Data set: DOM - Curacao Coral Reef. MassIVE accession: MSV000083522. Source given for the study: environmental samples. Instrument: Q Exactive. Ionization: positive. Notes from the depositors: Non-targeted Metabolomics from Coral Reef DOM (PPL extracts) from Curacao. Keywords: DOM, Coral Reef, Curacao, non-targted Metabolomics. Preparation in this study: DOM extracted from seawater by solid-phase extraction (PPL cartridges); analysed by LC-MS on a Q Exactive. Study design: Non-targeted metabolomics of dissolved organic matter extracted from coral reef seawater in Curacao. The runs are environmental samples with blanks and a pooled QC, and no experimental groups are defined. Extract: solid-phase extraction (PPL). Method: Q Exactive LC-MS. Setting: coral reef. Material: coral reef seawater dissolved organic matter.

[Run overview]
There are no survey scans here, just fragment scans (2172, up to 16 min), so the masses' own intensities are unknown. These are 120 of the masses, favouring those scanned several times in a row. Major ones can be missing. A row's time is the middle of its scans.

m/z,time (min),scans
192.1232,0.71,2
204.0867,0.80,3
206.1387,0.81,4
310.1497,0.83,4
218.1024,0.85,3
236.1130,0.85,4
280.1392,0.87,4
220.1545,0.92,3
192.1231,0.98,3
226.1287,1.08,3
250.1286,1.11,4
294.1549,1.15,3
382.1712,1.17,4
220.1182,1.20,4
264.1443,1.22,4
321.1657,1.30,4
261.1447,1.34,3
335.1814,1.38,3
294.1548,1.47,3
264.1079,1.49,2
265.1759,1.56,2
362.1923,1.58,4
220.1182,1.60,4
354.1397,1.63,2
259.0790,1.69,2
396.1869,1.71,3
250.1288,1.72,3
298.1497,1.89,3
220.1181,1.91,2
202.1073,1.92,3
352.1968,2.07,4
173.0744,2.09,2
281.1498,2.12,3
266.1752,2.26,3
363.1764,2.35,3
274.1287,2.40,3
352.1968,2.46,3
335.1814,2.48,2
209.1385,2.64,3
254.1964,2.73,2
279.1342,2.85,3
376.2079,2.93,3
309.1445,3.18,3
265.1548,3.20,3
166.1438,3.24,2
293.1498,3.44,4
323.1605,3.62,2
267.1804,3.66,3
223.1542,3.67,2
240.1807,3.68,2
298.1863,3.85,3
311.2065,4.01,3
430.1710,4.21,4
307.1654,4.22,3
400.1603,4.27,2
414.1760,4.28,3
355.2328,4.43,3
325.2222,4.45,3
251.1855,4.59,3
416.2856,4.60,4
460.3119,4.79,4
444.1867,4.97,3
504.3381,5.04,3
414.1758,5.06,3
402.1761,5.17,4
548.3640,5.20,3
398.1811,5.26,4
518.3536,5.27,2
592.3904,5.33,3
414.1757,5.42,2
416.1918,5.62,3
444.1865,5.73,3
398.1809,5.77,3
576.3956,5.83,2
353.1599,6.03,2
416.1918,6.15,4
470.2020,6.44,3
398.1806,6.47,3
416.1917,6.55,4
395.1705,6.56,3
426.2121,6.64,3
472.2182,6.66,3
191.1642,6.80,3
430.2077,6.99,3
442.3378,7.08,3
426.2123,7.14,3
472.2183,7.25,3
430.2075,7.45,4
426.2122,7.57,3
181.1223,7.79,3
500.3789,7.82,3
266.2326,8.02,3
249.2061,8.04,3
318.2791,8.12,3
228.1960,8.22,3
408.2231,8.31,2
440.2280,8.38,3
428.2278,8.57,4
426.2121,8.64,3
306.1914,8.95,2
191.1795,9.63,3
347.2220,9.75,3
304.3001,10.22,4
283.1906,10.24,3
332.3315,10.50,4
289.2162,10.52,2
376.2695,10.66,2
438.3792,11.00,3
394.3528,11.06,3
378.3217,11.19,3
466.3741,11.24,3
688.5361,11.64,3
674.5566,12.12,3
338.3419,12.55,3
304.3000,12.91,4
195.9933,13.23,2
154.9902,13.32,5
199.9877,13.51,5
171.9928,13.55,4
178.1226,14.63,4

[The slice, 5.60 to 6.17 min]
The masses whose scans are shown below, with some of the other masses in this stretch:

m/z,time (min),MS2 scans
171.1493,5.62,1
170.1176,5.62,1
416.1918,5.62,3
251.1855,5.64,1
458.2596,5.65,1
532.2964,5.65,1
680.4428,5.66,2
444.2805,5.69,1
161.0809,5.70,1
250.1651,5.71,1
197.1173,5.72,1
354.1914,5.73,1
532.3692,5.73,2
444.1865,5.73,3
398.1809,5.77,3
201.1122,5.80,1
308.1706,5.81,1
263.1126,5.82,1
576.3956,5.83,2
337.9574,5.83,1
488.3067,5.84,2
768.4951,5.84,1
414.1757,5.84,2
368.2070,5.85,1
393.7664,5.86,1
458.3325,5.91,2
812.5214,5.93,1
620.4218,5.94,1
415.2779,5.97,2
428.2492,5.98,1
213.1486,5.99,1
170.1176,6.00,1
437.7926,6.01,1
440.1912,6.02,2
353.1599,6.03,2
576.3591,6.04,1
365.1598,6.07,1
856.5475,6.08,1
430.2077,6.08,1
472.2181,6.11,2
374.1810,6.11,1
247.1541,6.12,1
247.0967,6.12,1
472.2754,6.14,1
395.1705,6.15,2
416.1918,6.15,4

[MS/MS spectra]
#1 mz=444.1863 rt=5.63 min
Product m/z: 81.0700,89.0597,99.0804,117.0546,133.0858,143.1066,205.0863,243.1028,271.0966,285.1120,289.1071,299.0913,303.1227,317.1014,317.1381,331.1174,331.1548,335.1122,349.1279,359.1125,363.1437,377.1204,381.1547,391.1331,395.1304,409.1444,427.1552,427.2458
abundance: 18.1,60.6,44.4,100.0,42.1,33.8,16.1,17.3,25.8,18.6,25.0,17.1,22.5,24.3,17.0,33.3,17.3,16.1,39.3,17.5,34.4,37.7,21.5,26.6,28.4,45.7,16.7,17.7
Likely formula C20H26O10 ([M+NH4]+, ion C20H30NO10+). Estimated probability 0.98.
Peak formulas, by exact mass: 81.0700 C6H9+; 89.0597 C4H9O2+; 99.0804 C6H11O+; 117.0546 C5H9O3+; 133.0858 C6H13O3+; 143.1066 C8H15O2+; 205.0863 C12H13O3+; 285.1120 C17H17O4+; 299.0913 C17H15O5+; 303.1227 C17H19O5+; 317.1014 C17H17O6+; 317.1381 C18H21O5+; 331.1174 C18H19O6+; 331.1548 C19H23O5+; 335.1122 C17H19O7+; 349.1279 C18H21O7+; 359.1125 C19H19O7+; 363.1437 C19H23O7+; 381.1547 C19H25O8+ (CH5NO2 lost)

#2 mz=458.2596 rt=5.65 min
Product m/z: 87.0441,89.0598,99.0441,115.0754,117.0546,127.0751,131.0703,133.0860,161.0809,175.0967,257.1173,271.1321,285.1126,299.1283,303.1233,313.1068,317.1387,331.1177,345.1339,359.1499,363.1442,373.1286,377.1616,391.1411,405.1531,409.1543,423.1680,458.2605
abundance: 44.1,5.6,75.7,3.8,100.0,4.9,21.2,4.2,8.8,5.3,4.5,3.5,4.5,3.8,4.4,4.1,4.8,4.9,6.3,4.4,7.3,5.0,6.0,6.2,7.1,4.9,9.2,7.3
Likely formula C19H36O11 ([M+NH4]+, ion C19H40NO11+). Estimated probability 0.93. Class: Carboxylic acids and derivatives.
Candidates for C19H36O11 [M+NH4]+, with the chance of each: 22% COC(=O)CCOCCOCCOCCOCCOCCOCCOCCC(=O)O; 14% COC(=O)CCOCCOCCOCCOCCOCCOCCOCC(=O)OC; 64% something else
Peak formulas, by exact mass: 87.0441 C4H7O2+; 89.0598 C4H9O2+; 99.0441 C5H7O2+; 117.0546 C5H9O3+; 127.0751 C7H11O2+; 131.0703 C6H11O3+; 133.0860 C6H13O3+; 161.0809 C7H13O4+; 175.0967 C8H15O4+; 458.2605 C19H40NO11+ (precursor)

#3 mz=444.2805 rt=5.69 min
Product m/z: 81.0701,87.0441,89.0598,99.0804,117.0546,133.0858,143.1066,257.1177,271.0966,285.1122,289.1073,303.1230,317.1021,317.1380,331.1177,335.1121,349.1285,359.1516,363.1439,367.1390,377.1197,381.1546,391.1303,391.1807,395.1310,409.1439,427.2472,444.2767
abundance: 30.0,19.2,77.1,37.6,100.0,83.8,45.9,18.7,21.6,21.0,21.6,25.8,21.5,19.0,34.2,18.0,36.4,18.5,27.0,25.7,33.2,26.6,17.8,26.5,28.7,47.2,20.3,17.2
Tentative composition C19H42NO10+. This spectrum alone may not be enough to confirm it. Some main peaks are unassigned, so the spectrum may be mixed.

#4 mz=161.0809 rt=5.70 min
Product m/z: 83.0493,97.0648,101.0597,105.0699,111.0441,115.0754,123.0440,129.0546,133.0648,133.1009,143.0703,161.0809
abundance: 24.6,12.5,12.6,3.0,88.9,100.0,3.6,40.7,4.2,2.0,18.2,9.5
The ion is C7H13O4+. Possibly formed in the source. Estimated probability 1.00.
Peak formulas, by exact mass: 83.0493 C5H7O+ (C2H6O3 lost); 97.0648 C6H9O+ (CH2O2 + H2O lost); 101.0597 C5H9O2+ (C2H4O2 lost); 111.0441 C6H7O2+; 115.0754 C6H11O2+ (CH2O2 lost); 129.0546 C6H9O3+ (CH4O lost); 143.0703 C7H11O3+ (H2O lost); 161.0809 C7H13O4+ (precursor)

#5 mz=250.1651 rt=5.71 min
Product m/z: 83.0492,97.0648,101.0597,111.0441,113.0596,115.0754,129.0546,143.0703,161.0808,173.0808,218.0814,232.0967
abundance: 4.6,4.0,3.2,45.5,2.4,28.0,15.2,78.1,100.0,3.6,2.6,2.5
Likely formula C11H20O5 ([M+NH4]+, ion C11H24NO5+). Estimated probability 0.99.
Candidates for C11H20O5 [M+NH4]+, with the chance of each: 11% 7-(4-hydroxybutoxy)-7-oxoheptanoic acid, O=C(O)CCCCCC(=O)OCCCCO; 8% 6-O-(4-hydroxybutyl) 1-O-methyl hexanedioate, COC(=O)CCCCC(=O)OCCCCO; 81% something else
Peak formulas, by exact mass: 83.0492 C5H7O+; 97.0648 C6H9O+; 111.0441 C6H7O2+; 115.0754 C6H11O2+; 129.0546 C6H9O3+; 161.0808 C7H13O4+ (C4H11NO lost)

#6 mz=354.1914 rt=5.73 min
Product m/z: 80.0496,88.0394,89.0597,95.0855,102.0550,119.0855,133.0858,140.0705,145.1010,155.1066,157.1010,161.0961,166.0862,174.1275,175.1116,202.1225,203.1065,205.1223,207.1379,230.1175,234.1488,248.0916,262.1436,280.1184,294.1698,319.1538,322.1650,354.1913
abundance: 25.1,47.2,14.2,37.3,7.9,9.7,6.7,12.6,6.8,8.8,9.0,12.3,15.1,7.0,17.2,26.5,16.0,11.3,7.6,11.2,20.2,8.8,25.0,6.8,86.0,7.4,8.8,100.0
Likely formula C18H27NO6 ([M+H]+, ion C18H28NO6+). Estimated probability 0.97.
Candidates for C18H27NO6 [M+H]+, with the chance of each: 14% COC(=O)CC1C(C(C)=CC=CC(C)C(=O)OC)CNC1C(=O)OC (in silico); 86% something else
Peak formulas, by exact mass: 80.0496 C5H6N+; 88.0394 C3H6NO2+; 89.0597 C4H9O2+; 95.0855 C7H11+; 102.0550 C4H8NO2+; 119.0855 C9H11+; 133.0858 C6H13O3+; 140.0705 C7H10NO2+; 145.1010 C11H13+; 155.1066 C9H15O2+; 157.1010 C12H13+; 161.0961 C11H13O+; 166.0862 C9H12NO2+; 174.1275 C12H16N+; 175.1116 C12H15O+; 202.1225 C13H16NO+; 203.1065 C13H15O2+; 205.1223 C13H17O2+; 207.1379 C13H19O2+; 234.1488 C14H20NO2+; 262.1436 C15H20NO3+ (C3H8O3 lost); 280.1184 C14H18NO5+ (C4H10O lost); 294.1698 C16H24NO4+ (C2H4O2 lost); 319.1538 C18H23O5+ (H2O + NH3 lost); 322.1650 C17H24NO5+ (CH4O lost); 354.1913 C18H28NO6+ (precursor)

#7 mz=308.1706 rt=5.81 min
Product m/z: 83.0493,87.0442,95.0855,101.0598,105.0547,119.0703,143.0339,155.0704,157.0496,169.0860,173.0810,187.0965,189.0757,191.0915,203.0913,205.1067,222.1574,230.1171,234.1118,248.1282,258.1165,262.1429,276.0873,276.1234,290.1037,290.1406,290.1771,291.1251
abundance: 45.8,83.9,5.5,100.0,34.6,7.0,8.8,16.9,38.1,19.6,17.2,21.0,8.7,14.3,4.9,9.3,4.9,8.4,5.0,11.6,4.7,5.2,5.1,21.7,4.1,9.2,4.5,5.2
Likely formula C13H22O7 ([M+NH4]+, ion C13H26NO7+). Estimated probability 0.98.
Peak formulas, by exact mass: 83.0493 C5H7O+; 87.0442 C4H7O2+; 95.0855 C7H11+; 101.0598 C5H9O2+; 105.0547 C4H9O3+; 119.0703 C5H11O3+; 143.0339 C6H7O4+; 155.0704 C8H11O3+; 157.0496 C7H9O4+; 169.0860 C9H13O3+; 173.0810 C8H13O4+; 187.0965 C9H15O4+; 189.0757 C8H13O5+; 191.0915 C8H15O5+; 203.0913 C9H15O5+; 205.1067 C9H17O5+

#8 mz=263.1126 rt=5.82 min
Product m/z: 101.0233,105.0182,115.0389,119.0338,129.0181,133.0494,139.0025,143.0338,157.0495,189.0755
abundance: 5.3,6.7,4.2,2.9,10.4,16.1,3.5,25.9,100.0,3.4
Likely formula C11H18O7 ([M+H]+, ion C11H19O7+). Estimated probability 1.00. Class: Carboxylic acids and derivatives.
Peak formulas, by exact mass: 101.0233 C4H5O3+; 105.0182 C3H5O4+; 115.0389 C5H7O3+; 129.0181 C5H5O4+; 133.0494 C5H9O4+; 143.0338 C6H7O4+; 157.0495 C7H9O4+

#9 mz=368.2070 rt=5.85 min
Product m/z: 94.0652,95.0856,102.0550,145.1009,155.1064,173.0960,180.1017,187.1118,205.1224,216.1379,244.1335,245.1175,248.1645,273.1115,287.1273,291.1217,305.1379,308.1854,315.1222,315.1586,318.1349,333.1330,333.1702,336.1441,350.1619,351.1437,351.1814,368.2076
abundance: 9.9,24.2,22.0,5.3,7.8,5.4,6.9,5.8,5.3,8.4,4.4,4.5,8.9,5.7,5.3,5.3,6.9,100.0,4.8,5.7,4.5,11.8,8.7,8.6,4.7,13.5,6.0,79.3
Likely formula C19H29NO6 ([M+H]+, ion C19H30NO6+). Estimated probability 0.79.
Peak formulas, by exact mass: 94.0652 C6H8N+; 95.0856 C7H11+; 102.0550 C4H8NO2+; 145.1009 C11H13+; 155.1064 C9H15O2+; 173.0960 C12H13O+; 180.1017 C10H14NO2+; 187.1118 C13H15O+; 205.1224 C13H17O2+; 216.1379 C14H18NO+; 248.1645 C15H22NO2+; 273.1115 C16H17O4+; 287.1273 C17H19O4+; 291.1217 C16H19O5+; 305.1379 C17H21O5+; 308.1854 C17H26NO4+ (C2H4O2 lost); 315.1586 C19H23O4+ (2 H2O + NH3 lost); 333.1702 C19H25O5+ (H2O + NH3 lost); 368.2076 C19H30NO6+ (precursor)

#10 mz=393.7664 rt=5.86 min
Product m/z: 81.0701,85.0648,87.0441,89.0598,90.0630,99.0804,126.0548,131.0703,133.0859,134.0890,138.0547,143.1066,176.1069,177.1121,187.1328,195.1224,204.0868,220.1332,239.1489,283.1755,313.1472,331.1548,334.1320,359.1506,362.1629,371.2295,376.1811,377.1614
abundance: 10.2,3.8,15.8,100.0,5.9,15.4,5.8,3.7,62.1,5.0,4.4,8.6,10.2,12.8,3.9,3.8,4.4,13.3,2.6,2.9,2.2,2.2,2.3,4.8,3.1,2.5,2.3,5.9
Small ions: 143.1066 C8H15O2+, 133.0859 C6H13O3+, 126.0548 C6H8NO2+, 99.0804 C6H11O+, 89.0598 C4H9O2+, 87.0441 C4H7O2+, 81.0701 C6H9+. Commonly read as 133.0859 (polyethylene glycol unit), 89.0598 (polyethylene glycol unit), though other structures fit. Formula: undetermined. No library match.

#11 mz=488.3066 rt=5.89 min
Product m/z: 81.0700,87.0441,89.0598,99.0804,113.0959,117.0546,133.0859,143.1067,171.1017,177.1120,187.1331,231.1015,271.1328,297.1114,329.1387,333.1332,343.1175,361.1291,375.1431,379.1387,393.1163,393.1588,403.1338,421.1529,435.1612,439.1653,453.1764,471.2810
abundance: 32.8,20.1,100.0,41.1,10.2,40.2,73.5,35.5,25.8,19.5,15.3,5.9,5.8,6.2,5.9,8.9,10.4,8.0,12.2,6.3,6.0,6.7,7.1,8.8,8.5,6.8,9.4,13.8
Likely formula C21H42O11 ([M+NH4]+, ion C21H46NO11+). Estimated probability 0.93.
Peak formulas, by exact mass: 81.0700 C6H9+; 87.0441 C4H7O2+; 89.0598 C4H9O2+; 99.0804 C6H11O+; 113.0959 C7H13O+; 117.0546 C5H9O3+; 133.0859 C6H13O3+; 143.1067 C8H15O2+; 171.1017 C9H15O3+; 177.1120 C8H17O4+; 187.1331 C10H19O3+; 231.1015 C14H15O3+; 471.2810 C21H43O11+ (NH3 lost)

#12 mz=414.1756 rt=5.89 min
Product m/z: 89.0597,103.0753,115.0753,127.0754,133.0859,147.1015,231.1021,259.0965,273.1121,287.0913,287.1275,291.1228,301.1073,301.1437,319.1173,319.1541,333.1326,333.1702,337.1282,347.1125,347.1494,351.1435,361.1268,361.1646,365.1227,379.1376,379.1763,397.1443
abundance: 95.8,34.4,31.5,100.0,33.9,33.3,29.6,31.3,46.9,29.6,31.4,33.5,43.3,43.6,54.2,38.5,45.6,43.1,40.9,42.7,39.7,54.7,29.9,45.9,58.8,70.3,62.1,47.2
Tentative composition C19H28NO9+. Estimated probability 0.59.
Peak formulas, by exact mass: 89.0597 C4H9O2+; 103.0753 C5H11O2+; 115.0753 C6H11O2+; 127.0754 C7H11O2+; 133.0859 C6H13O3+; 147.1015 C7H15O3+; 231.1021 C14H15O3+; 273.1121 C16H17O4+; 287.0913 C16H15O5+; 287.1275 C17H19O4+; 291.1228 C16H19O5+; 301.1073 C17H17O5+; 301.1437 C18H21O4+; 319.1173 C17H19O6+; 319.1541 C18H23O5+ (CH5NO4 lost); 333.1326 C18H21O6+; 337.1282 C17H21O7+ (C2H7NO2 lost); 347.1125 C18H19O7+; 351.1435 C18H23O7+ (CH5NO2 lost); 365.1227 C18H21O8+; 379.1376 C19H23O8+ (H2O + NH3 lost)

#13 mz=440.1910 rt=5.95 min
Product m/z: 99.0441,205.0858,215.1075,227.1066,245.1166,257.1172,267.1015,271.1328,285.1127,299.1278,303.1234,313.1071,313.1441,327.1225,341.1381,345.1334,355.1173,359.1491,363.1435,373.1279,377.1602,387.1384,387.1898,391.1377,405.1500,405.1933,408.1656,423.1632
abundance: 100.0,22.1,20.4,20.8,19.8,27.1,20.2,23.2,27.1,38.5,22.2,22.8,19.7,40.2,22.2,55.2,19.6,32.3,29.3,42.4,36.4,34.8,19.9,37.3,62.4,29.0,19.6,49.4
Likely formula C21H26O9 ([M+NH4]+, ion C21H30NO9+). Estimated probability 0.96.
Peak formulas, by exact mass: 99.0441 C5H7O2+; 205.0858 C12H13O3+; 215.1075 C14H15O2+; 227.1066 C15H15O2+; 245.1166 C15H17O3+; 257.1172 C16H17O3+; 271.1328 C17H19O3+; 299.1278 C18H19O4+; 303.1234 C17H19O5+; 313.1071 C18H17O5+; 313.1441 C19H21O4+; 327.1225 C19H19O5+; 341.1381 C20H21O5+; 345.1334 C19H21O6+; 355.1173 C20H19O6+; 359.1491 C20H23O6+; 363.1435 C19H23O7+ (C2H7NO2 lost); 373.1279 C20H21O7+; 377.1602 C20H25O7+ (CH5NO2 lost); 387.1898 C18H29NO8+•; 391.1377 C20H23O8+; 408.1656 C20H26NO8+ (CH4O lost)

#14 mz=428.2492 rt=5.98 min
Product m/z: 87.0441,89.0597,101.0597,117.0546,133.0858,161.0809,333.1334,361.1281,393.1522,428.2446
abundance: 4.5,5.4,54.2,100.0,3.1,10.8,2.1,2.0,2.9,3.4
Likely formula C18H34O10 ([M+NH4]+, ion C18H38NO10+). Estimated probability 0.93.
Candidates for C18H34O10 [M+NH4]+, with the chance of each: 7% COC(=O)COCCOCCOCCOCCOCCOCCOCC(C)=O (in silico); 6% CCOC(=O)CCOCCOCCOCCOCCOCCOCC(=O)OC; 87% something else
Peak formulas, by exact mass: 87.0441 C4H7O2+; 89.0597 C4H9O2+; 101.0597 C5H9O2+; 117.0546 C5H9O3+; 161.0809 C7H13O4+; 428.2446 C18H38NO10+ (precursor)

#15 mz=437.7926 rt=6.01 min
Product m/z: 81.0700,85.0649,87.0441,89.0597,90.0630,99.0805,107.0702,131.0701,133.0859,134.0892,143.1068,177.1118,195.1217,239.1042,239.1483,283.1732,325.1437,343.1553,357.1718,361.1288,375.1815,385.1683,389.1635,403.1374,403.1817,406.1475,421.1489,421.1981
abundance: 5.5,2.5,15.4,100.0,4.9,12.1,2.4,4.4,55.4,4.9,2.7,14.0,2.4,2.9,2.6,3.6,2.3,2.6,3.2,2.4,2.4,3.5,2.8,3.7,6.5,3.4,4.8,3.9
Small ions: 133.0859 C6H13O3+, 99.0805 C6H11O+, 89.0597 C4H9O2+, 87.0441 C4H7O2+, 81.0700 C6H9+. Commonly read as 133.0859 (polyethylene glycol unit), 89.0597 (polyethylene glycol unit), though other structures fit. Formula: undetermined. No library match.

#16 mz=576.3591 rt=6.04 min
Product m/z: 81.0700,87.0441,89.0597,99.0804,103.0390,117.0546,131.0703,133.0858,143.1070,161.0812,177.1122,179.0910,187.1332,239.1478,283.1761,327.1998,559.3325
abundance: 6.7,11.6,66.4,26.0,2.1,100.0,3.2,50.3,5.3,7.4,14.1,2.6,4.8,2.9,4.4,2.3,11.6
Likely formula C25H50O13 ([M+NH4]+, ion C25H54NO13+). Estimated probability 0.99.
Peak formulas, by exact mass: 81.0700 C6H9+; 87.0441 C4H7O2+; 89.0597 C4H9O2+; 99.0804 C6H11O+; 117.0546 C5H9O3+; 133.0858 C6H13O3+; 143.1070 C8H15O2+; 161.0812 C7H13O4+; 177.1122 C8H17O4+; 187.1332 C10H19O3+; 559.3325 C25H51O13+ (NH3 lost)

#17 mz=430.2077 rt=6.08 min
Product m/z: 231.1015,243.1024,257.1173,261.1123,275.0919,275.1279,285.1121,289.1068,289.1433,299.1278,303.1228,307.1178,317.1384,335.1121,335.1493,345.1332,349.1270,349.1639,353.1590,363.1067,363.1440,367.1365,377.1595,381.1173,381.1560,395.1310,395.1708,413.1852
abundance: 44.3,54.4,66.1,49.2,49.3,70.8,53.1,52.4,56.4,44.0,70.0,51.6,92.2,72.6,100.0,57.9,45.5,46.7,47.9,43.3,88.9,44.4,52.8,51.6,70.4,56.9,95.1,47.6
Likely formula C20H28O9 ([M+NH4]+, ion C20H32NO9+). Estimated probability 0.99.
Peak formulas, by exact mass: 231.1015 C14H15O3+; 285.1121 C17H17O4+; 289.1433 C17H21O4+; 299.1278 C18H19O4+; 303.1228 C17H19O5+; 317.1384 C18H21O5+; 335.1121 C17H19O7+; 335.1493 C18H23O6+; 345.1332 C19H21O6+; 349.1270 C18H21O7+; 349.1639 C19H25O6+; 353.1590 C18H25O7+ (C2H7NO2 lost); 363.1440 C19H23O7+; 377.1595 C20H25O7+ (2 H2O + NH3 lost); 395.1708 C20H27O8+ (H2O + NH3 lost)

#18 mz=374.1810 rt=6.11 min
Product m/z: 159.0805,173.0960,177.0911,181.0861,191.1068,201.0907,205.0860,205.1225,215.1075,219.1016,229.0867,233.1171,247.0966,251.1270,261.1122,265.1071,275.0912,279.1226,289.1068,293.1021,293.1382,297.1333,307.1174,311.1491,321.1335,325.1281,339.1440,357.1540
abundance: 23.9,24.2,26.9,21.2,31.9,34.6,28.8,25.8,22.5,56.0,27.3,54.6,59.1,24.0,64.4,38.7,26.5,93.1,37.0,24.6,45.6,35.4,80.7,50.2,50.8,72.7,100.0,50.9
Likely formula C17H24O8 ([M+NH4]+, ion C17H28NO8+). Estimated probability 0.99.
Peak formulas, by exact mass: 159.0805 C11H11O+; 173.0960 C12H13O+; 177.0911 C11H13O2+; 181.0861 C10H13O3+; 191.1068 C12H15O2+; 201.0907 C13H13O2+; 205.0860 C12H13O3+; 205.1225 C13H17O2+; 215.1075 C14H15O2+; 229.0867 C14H13O3+; 233.1171 C14H17O3+; 247.0966 C14H15O4+; 251.1270 C14H19O4+; 261.1122 C15H17O4+; 265.1071 C14H17O5+; 275.0912 C15H15O5+; 279.1226 C15H19O5+; 289.1068 C16H17O5+; 293.1021 C15H17O6+; 293.1382 C16H21O5+; 297.1333 C15H21O6+ (C2H7NO2 lost); 307.1174 C16H19O6+; 311.1491 C16H23O6+ (CH5NO2 lost); 321.1335 C17H21O6+ (2 H2O + NH3 lost); 325.1281 C16H21O7+; 339.1440 C17H23O7+ (H2O + NH3 lost); 357.1540 C17H25O8+ (NH3 lost)

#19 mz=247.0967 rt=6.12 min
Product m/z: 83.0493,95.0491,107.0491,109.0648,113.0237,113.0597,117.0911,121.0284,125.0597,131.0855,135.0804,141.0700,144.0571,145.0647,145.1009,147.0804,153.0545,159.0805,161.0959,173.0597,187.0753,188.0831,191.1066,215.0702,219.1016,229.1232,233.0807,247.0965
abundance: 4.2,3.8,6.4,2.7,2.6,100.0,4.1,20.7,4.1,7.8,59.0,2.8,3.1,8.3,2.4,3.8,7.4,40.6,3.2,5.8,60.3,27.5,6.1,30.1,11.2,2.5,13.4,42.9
The ion is C14H15O4+. Estimated probability 0.99.
Peak formulas, by exact mass: 83.0493 C5H7O+; 107.0491 C7H7O+; 113.0597 C6H9O2+; 121.0284 C7H5O2+; 125.0597 C7H9O2+; 131.0855 C10H11+; 135.0804 C9H11O+; 145.0647 C10H9O+; 153.0545 C8H9O3+ (C6H6O lost); 159.0805 C11H11O+ (C3H4O3 lost); 173.0597 C11H9O2+ (C3H6O2 lost); 187.0753 C12H11O2+ (C2H4O2 lost); 188.0831 C12H12O2+•; 191.1066 C12H15O2+ (C2O2 lost); 215.0702 C13H11O3+ (CH4O lost); 219.1016 C13H15O3+ (CO lost); 233.0807 C13H13O4+ (CH2 lost); 247.0965 C14H15O4+ (precursor)

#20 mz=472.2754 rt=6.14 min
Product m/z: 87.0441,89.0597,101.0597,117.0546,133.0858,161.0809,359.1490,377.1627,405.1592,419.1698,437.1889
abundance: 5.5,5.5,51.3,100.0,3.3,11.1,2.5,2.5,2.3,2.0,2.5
Likely formula C20H38O11 ([M+NH4]+, ion C20H42NO11+). Estimated probability 0.98.
Peak formulas, by exact mass: 87.0441 C4H7O2+; 89.0597 C4H9O2+; 101.0597 C5H9O2+; 117.0546 C5H9O3+; 161.0809 C7H13O4+

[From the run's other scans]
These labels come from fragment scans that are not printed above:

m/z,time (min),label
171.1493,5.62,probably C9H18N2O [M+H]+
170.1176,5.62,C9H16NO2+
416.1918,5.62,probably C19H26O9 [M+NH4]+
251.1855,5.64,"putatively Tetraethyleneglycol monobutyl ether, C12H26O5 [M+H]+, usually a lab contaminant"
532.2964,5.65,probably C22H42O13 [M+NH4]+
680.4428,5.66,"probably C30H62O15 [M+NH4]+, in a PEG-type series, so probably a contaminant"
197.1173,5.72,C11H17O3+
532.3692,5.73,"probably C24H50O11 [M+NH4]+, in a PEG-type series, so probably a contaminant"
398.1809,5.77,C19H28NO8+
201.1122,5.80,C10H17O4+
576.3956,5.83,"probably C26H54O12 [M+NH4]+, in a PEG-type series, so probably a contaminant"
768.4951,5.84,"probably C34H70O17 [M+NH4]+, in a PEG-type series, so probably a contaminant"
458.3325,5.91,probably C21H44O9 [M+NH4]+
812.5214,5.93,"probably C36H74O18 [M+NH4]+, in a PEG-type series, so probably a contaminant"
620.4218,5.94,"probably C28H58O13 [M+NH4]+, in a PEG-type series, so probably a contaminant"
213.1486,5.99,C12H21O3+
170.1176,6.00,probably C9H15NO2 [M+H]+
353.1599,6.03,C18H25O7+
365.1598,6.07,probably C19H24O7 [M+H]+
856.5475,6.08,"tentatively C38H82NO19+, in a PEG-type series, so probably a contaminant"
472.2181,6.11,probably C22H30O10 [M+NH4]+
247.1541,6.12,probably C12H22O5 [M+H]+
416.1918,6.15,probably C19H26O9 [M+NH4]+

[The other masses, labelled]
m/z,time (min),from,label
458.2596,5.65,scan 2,probably C19H36O11 [M+NH4]+
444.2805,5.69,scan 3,"tentatively C19H42NO10+ (the spectrum may be mixed), in a PEG-type series, so probably a contaminant"
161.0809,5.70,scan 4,C7H13O4+
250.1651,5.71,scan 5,probably C11H20O5 [M+NH4]+
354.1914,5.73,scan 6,probably C18H27NO6 [M+H]+
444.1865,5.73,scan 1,probably C20H26O10 [M+NH4]+
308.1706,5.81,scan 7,probably C13H22O7 [M+NH4]+
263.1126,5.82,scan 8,probably C11H18O7 [M+H]+
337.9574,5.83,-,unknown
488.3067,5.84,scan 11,"probably C21H42O11 [M+NH4]+, in a PEG-type series, so probably a contaminant"
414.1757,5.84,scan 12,tentatively C19H28NO9+
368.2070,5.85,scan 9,probably C19H29NO6 [M+H]+
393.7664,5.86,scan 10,unknown
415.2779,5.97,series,"probably an ethoxylated polymer, in a series 44.026 Da apart in neutral mass"
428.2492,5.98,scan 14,probably C18H34O10 [M+NH4]+
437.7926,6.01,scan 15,unknown
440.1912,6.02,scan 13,probably C21H26O9 [M+NH4]+
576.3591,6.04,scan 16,probably C25H50O13 [M+NH4]+
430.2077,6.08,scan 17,probably C20H28O9 [M+NH4]+
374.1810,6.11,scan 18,probably C17H24O8 [M+NH4]+
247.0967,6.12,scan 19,C14H15O4+
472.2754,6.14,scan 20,probably C20H38O11 [M+NH4]+
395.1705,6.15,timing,probably [M+H-H2O]+ of the molecule that gives 430.2077 (C20H28O9)

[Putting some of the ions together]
- At 6.08 min, 2 masses probably come from one molecule, C20H28O9: 430.2077 [M+NH4]+ and 395.1705 [M+H-H2O]+.